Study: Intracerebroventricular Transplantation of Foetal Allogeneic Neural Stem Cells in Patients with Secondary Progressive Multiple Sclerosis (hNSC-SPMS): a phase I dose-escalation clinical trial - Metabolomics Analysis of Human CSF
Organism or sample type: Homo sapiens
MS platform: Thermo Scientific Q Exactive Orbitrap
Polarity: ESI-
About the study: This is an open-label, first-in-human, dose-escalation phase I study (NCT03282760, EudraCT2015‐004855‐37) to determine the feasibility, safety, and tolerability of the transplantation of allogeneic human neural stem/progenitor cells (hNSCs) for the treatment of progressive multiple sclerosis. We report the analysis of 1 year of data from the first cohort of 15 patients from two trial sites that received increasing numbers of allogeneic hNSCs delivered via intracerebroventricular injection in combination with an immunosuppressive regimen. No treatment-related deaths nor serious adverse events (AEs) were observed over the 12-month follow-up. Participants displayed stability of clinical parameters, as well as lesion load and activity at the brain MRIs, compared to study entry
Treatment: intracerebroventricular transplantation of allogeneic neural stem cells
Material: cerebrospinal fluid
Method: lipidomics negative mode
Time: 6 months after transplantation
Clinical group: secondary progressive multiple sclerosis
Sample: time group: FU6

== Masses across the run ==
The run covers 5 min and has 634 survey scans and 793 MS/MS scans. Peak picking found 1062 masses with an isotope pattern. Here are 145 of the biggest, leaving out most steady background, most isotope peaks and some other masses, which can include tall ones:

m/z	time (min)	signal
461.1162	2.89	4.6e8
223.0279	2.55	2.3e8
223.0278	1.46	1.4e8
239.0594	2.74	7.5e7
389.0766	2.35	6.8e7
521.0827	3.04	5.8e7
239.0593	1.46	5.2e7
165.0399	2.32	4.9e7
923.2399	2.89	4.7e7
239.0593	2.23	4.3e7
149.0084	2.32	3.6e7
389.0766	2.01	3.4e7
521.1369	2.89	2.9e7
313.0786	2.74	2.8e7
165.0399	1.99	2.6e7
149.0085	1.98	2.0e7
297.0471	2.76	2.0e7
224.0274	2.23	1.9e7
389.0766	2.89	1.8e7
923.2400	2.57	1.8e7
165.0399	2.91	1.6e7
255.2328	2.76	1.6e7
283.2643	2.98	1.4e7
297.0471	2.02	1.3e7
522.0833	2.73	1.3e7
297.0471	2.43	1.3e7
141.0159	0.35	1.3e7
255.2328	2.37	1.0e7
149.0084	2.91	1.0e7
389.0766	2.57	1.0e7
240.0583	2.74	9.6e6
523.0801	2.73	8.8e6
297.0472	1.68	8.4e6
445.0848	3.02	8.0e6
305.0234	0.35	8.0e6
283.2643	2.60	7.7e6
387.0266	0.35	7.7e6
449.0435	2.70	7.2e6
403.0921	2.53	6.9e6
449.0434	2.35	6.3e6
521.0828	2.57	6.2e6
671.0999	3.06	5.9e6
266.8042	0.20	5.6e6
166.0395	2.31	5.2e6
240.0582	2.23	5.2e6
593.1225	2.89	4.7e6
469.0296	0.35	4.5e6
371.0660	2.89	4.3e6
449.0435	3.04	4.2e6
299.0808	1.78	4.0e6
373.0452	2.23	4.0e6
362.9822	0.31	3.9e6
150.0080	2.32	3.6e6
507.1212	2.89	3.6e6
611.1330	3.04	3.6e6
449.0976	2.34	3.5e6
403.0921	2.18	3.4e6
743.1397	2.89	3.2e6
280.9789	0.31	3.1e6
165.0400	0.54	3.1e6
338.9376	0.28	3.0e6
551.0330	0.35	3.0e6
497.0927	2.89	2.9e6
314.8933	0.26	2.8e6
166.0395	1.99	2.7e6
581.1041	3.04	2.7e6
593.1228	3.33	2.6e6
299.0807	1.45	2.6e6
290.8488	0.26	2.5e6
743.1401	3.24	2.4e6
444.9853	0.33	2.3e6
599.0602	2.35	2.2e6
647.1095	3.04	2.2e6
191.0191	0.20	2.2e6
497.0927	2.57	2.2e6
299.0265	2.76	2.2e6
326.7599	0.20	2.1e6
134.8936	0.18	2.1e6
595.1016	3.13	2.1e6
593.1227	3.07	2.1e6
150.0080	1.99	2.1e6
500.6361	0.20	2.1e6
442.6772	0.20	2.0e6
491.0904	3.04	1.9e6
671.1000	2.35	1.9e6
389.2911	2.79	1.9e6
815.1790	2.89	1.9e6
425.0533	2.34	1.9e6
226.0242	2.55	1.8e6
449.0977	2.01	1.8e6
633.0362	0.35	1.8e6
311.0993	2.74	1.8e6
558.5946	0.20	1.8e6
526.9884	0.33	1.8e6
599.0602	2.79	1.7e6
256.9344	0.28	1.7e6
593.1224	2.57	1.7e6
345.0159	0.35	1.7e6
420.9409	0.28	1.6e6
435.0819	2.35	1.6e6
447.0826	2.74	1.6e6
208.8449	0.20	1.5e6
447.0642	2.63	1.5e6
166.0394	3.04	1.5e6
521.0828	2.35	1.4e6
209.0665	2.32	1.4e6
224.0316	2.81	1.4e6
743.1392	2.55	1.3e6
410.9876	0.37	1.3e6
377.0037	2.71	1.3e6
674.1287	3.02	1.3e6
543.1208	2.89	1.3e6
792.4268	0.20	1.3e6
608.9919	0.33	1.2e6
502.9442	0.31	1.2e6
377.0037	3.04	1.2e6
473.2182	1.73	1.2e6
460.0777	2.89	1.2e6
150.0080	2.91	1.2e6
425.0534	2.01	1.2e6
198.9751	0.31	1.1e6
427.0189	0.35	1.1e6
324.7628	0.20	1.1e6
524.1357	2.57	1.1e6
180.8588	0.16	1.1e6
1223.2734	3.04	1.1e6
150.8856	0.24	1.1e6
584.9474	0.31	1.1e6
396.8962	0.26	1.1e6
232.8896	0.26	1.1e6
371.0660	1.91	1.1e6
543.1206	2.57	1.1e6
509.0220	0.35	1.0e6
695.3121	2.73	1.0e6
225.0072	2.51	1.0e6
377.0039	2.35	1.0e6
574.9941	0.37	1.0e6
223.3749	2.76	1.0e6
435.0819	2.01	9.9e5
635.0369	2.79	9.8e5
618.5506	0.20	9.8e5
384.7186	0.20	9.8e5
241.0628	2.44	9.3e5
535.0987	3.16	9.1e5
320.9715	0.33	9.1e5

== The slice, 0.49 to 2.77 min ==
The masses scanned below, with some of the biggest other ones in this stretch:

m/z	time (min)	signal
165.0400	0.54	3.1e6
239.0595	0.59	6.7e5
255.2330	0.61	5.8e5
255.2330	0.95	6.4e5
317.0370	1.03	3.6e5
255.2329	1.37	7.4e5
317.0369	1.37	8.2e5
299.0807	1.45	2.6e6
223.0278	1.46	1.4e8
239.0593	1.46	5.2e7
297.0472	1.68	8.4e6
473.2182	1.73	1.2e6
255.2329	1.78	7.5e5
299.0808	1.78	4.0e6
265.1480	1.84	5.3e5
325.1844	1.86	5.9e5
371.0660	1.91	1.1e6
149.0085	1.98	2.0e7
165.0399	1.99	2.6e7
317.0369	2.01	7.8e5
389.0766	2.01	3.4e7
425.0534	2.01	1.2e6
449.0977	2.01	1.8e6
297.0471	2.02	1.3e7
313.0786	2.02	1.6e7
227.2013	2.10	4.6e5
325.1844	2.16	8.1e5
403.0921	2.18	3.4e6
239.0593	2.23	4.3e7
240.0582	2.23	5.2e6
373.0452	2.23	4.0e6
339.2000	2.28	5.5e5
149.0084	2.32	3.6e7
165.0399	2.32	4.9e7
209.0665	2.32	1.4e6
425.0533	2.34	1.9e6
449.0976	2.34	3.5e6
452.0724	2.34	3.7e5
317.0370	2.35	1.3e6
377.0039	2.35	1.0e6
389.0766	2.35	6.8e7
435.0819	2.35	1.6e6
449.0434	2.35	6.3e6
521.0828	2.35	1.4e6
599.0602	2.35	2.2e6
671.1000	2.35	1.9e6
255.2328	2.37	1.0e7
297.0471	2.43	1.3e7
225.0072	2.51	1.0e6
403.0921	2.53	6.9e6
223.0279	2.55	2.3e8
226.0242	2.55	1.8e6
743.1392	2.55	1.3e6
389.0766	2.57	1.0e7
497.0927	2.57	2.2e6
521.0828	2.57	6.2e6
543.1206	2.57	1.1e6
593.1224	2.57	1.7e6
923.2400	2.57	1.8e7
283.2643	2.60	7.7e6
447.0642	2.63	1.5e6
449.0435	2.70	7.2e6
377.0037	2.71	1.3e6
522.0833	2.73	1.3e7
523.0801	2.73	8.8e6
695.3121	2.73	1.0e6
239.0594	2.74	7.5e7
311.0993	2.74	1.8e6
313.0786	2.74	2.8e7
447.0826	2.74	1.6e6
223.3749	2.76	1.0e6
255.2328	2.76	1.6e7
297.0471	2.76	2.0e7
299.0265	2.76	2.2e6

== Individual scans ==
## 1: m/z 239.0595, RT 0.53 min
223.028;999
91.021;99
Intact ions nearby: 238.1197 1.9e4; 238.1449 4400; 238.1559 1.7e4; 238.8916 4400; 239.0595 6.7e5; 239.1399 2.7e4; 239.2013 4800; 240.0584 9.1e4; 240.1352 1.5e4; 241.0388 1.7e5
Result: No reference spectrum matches. Formula candidates: C8H15O6S-, score 0.23.

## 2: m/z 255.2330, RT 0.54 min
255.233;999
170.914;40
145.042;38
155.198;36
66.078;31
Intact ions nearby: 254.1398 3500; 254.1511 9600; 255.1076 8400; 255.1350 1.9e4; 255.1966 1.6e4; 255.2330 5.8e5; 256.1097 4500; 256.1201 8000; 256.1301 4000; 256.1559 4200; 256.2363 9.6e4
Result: Ion formula C16H31O2-; adduct and structure open.

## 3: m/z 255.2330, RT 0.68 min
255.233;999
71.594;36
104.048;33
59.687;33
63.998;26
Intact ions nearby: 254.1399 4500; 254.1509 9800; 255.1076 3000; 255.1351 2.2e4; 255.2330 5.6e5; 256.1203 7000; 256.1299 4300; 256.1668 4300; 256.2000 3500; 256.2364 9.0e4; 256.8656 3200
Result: Ion formula C16H31O2-; adduct and structure open. A better scan would help confirm this.

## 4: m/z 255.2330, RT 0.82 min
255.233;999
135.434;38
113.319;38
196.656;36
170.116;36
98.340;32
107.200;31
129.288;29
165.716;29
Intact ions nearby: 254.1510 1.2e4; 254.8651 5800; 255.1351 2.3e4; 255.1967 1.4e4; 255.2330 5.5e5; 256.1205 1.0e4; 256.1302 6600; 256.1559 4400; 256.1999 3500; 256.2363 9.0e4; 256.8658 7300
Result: Ion formula C16H31O2-; adduct and structure open. A better scan would help confirm this.

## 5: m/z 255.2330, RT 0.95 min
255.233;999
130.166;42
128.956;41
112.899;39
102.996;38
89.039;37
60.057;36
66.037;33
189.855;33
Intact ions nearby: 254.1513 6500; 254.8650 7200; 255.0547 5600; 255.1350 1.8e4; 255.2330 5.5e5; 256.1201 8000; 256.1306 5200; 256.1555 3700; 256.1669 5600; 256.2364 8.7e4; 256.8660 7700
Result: Ion formula probably C16H31O2-.

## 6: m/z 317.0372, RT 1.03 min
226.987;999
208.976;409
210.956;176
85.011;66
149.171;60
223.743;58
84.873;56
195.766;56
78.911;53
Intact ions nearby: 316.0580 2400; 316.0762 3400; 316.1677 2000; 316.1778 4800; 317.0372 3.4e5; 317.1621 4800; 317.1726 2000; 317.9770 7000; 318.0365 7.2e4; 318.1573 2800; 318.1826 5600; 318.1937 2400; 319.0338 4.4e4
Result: Reads as inorganic or metal-containing ion.

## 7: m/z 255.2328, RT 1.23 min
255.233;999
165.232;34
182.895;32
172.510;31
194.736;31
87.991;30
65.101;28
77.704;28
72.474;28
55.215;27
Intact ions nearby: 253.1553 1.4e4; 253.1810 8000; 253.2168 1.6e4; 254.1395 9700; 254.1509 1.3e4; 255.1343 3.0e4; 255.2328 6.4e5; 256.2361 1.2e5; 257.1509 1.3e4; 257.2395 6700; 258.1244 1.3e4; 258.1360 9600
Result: Ion formula probably C16H31O2-. A better scan would help confirm this.

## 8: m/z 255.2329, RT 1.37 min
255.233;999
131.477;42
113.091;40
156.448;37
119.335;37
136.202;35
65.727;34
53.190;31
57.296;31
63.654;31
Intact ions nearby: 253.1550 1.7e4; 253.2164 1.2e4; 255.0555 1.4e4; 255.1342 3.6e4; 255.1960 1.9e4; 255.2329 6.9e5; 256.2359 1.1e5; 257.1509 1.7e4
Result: Ion formula probably C16H31O2-. A better scan would help confirm this.

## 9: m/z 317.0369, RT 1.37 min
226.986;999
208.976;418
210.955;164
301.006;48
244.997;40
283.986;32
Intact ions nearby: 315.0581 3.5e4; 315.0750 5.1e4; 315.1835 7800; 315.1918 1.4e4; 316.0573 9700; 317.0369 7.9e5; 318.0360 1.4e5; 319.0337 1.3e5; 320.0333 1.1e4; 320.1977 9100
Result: Reads as inorganic or metal-containing ion.

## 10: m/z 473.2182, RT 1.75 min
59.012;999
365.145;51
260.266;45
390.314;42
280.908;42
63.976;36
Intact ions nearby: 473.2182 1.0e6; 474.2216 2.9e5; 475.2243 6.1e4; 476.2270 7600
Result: Ion formula probably C26H33O8-.

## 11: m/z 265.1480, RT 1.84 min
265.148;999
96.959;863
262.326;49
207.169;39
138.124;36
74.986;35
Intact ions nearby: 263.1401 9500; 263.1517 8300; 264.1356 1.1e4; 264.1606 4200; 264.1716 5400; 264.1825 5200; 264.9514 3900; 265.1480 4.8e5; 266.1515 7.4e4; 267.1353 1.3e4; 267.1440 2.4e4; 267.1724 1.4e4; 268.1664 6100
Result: Ion formula probably C12H25O4S-.

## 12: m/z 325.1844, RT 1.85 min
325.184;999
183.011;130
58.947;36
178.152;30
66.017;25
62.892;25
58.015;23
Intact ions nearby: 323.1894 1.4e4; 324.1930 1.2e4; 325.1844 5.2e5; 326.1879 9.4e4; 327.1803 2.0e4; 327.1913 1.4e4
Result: Ion formula probably C18H29O3S-. A better scan would help confirm this.

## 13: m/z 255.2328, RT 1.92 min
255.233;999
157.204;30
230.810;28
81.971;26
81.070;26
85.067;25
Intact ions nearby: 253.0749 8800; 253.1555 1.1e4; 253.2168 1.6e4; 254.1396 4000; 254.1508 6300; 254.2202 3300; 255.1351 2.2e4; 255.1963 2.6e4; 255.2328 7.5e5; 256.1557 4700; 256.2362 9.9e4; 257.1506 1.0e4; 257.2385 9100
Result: Ion formula C16H31O2-; adduct and structure open.

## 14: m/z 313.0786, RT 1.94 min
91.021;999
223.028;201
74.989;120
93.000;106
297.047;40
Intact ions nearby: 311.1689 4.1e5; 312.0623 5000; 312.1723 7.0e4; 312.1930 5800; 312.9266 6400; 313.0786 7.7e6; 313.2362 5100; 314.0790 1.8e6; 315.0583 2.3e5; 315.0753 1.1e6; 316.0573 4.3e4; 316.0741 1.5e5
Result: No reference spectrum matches. Formula candidates: C14H18ClN2O2S-, score 0.09.

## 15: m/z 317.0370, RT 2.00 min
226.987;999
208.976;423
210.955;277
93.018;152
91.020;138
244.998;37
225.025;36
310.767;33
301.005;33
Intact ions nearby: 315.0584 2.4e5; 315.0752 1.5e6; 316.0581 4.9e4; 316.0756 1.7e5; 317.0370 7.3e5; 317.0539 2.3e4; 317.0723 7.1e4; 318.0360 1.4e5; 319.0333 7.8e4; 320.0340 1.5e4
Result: Reads as inorganic or metal-containing ion.

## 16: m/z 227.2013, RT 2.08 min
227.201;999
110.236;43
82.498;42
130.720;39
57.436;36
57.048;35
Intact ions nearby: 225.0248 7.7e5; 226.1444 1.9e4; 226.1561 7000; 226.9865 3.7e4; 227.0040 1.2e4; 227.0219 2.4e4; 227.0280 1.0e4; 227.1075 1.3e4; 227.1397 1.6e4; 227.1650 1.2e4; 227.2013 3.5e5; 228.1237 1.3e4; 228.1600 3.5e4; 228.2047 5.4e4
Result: Ion formula probably C14H27O2-. A better scan would help confirm this.

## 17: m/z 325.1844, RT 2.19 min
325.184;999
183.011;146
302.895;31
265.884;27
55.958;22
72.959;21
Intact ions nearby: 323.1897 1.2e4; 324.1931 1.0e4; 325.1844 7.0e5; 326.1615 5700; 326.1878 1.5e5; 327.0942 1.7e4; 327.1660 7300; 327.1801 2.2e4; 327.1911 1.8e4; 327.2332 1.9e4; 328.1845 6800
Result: Ion formula probably C18H29O3S-.

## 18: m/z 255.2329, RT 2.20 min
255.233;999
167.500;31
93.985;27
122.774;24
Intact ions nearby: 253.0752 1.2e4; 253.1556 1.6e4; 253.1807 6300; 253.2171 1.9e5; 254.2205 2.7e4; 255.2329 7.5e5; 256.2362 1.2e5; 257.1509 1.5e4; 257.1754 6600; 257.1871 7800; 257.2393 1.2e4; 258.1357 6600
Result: Ion formula probably C16H31O2-. A better scan would help confirm this.

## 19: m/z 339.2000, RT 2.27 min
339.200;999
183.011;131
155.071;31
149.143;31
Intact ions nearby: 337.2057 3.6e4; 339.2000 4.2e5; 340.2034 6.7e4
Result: Ion formula probably C19H31O3S-.

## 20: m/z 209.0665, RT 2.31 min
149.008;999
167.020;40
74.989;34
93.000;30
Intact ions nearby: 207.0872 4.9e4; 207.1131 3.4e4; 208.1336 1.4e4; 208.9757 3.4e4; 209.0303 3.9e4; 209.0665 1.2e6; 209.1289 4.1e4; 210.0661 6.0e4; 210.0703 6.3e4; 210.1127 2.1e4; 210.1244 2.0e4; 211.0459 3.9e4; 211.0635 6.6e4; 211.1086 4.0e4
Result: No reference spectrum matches. Formula candidates: C6H8F3N4O-, score 0.72. The first would be C6H9F3N4O as [M-H]-.

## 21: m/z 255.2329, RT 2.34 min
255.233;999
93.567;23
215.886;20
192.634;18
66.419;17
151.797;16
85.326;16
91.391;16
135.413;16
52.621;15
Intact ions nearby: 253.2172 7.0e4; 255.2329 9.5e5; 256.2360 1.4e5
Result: Ion formula probably C16H31O2-. A better scan would help confirm this.

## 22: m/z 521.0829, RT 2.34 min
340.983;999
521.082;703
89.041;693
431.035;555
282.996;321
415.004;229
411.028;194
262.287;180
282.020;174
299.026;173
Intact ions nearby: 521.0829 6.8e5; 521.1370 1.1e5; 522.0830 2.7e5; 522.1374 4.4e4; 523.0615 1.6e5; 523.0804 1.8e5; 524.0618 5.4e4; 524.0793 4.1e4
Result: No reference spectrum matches. Formula candidates: C29H15ClFN4O3-, score 0.09.

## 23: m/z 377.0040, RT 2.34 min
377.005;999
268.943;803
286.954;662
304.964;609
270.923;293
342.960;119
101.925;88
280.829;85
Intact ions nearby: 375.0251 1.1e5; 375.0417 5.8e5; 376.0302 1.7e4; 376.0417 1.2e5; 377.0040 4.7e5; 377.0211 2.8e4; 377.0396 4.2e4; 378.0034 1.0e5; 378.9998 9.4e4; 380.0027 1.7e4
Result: Reads as inorganic or metal-containing ion.

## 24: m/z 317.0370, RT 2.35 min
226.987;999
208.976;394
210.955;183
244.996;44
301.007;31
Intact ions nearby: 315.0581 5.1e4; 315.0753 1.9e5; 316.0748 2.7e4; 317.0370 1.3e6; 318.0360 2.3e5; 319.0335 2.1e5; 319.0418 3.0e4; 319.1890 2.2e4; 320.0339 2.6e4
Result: Reads as inorganic or metal-containing ion.

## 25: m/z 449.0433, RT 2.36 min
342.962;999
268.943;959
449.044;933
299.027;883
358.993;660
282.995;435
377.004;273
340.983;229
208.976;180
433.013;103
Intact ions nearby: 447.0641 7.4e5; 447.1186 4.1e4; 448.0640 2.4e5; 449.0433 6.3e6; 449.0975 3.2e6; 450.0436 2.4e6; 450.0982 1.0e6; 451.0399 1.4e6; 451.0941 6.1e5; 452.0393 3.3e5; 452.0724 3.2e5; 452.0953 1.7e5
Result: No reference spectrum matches. No confident formula.

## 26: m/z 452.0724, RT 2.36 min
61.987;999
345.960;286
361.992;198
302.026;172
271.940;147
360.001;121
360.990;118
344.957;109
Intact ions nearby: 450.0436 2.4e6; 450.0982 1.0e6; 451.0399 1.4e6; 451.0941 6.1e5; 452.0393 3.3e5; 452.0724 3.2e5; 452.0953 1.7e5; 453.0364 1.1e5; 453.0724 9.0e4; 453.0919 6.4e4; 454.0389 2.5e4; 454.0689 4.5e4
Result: Reads as inorganic or metal-containing ion. The spectrum may be mixed.

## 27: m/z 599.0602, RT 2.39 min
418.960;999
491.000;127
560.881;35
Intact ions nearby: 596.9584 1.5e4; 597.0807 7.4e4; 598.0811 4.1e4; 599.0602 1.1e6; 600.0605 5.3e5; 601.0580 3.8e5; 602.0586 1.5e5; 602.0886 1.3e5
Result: Reads as inorganic or metal-containing ion.

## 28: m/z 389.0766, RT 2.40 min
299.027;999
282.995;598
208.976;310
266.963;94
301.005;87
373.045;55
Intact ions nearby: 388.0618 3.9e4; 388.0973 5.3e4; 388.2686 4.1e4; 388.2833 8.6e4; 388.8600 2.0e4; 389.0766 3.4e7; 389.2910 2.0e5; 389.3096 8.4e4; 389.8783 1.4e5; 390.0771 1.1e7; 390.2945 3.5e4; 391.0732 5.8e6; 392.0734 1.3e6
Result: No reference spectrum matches. No confident formula.

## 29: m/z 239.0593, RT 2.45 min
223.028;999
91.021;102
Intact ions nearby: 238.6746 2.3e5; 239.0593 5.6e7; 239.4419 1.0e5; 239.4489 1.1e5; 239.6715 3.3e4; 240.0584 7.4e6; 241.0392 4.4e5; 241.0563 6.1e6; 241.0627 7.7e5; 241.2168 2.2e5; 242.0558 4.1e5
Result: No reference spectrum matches. Formula candidates: C11H12ClN2O2-, score 0.82. The first would be C11H13ClN2O2 as [M-H]-.

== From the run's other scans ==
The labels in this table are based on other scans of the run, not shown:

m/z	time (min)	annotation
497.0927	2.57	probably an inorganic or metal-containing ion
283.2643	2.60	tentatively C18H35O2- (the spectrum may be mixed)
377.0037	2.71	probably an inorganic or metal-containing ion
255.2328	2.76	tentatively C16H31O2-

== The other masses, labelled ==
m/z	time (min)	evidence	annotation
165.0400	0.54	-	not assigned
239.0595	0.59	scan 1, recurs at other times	not assigned (perhaps background, or a peak's tail)
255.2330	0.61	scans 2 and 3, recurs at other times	probably C16H31O2- (perhaps background, or a peak's tail)
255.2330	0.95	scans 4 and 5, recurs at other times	probably C16H31O2- (perhaps background, or a peak's tail)
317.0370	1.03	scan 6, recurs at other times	probably an inorganic or metal-containing ion (perhaps background, or a peak's tail)
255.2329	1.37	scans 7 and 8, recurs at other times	tentatively C16H31O2- (perhaps background, or a peak's tail)
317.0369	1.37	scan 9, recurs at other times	probably an inorganic or metal-containing ion (perhaps background, or a peak's tail)
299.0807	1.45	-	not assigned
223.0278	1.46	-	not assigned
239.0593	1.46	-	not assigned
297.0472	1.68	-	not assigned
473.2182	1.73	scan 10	tentatively C26H33O8-
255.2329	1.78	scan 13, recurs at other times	probably C16H31O2- (perhaps background, or a peak's tail)
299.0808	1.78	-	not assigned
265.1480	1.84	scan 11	tentatively C12H25O4S-
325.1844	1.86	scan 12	tentatively C18H29O3S-
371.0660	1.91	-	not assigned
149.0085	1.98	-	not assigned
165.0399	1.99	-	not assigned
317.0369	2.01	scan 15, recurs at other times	probably an inorganic or metal-containing ion (perhaps background, or a peak's tail)
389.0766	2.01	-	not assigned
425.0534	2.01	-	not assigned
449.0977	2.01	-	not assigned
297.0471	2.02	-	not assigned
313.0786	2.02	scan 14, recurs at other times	not assigned (perhaps background, or a peak's tail)
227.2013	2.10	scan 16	tentatively C14H27O2-
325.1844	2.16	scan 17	tentatively C18H29O3S-
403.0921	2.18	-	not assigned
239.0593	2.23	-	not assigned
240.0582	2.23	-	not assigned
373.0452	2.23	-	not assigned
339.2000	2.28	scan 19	tentatively C19H31O3S-
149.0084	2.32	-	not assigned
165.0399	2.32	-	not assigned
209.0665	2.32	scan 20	not assigned
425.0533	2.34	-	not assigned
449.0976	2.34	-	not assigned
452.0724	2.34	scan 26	probably an inorganic or metal-containing ion
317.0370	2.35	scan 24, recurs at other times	probably an inorganic or metal-containing ion (perhaps background, or a peak's tail)
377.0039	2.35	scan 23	probably an inorganic or metal-containing ion
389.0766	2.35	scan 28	not assigned
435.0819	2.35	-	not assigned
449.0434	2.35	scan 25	not assigned
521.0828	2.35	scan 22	not assigned
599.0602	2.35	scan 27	probably an inorganic or metal-containing ion
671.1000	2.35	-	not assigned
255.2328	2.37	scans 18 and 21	tentatively C16H31O2-
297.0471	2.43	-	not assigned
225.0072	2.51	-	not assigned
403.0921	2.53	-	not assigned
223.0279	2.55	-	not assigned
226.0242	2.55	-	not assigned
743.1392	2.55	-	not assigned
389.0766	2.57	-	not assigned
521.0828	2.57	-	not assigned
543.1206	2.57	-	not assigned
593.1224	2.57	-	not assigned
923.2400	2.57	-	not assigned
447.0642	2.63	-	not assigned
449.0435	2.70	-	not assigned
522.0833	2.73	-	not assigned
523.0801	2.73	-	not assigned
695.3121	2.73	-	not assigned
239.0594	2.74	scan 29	not assigned
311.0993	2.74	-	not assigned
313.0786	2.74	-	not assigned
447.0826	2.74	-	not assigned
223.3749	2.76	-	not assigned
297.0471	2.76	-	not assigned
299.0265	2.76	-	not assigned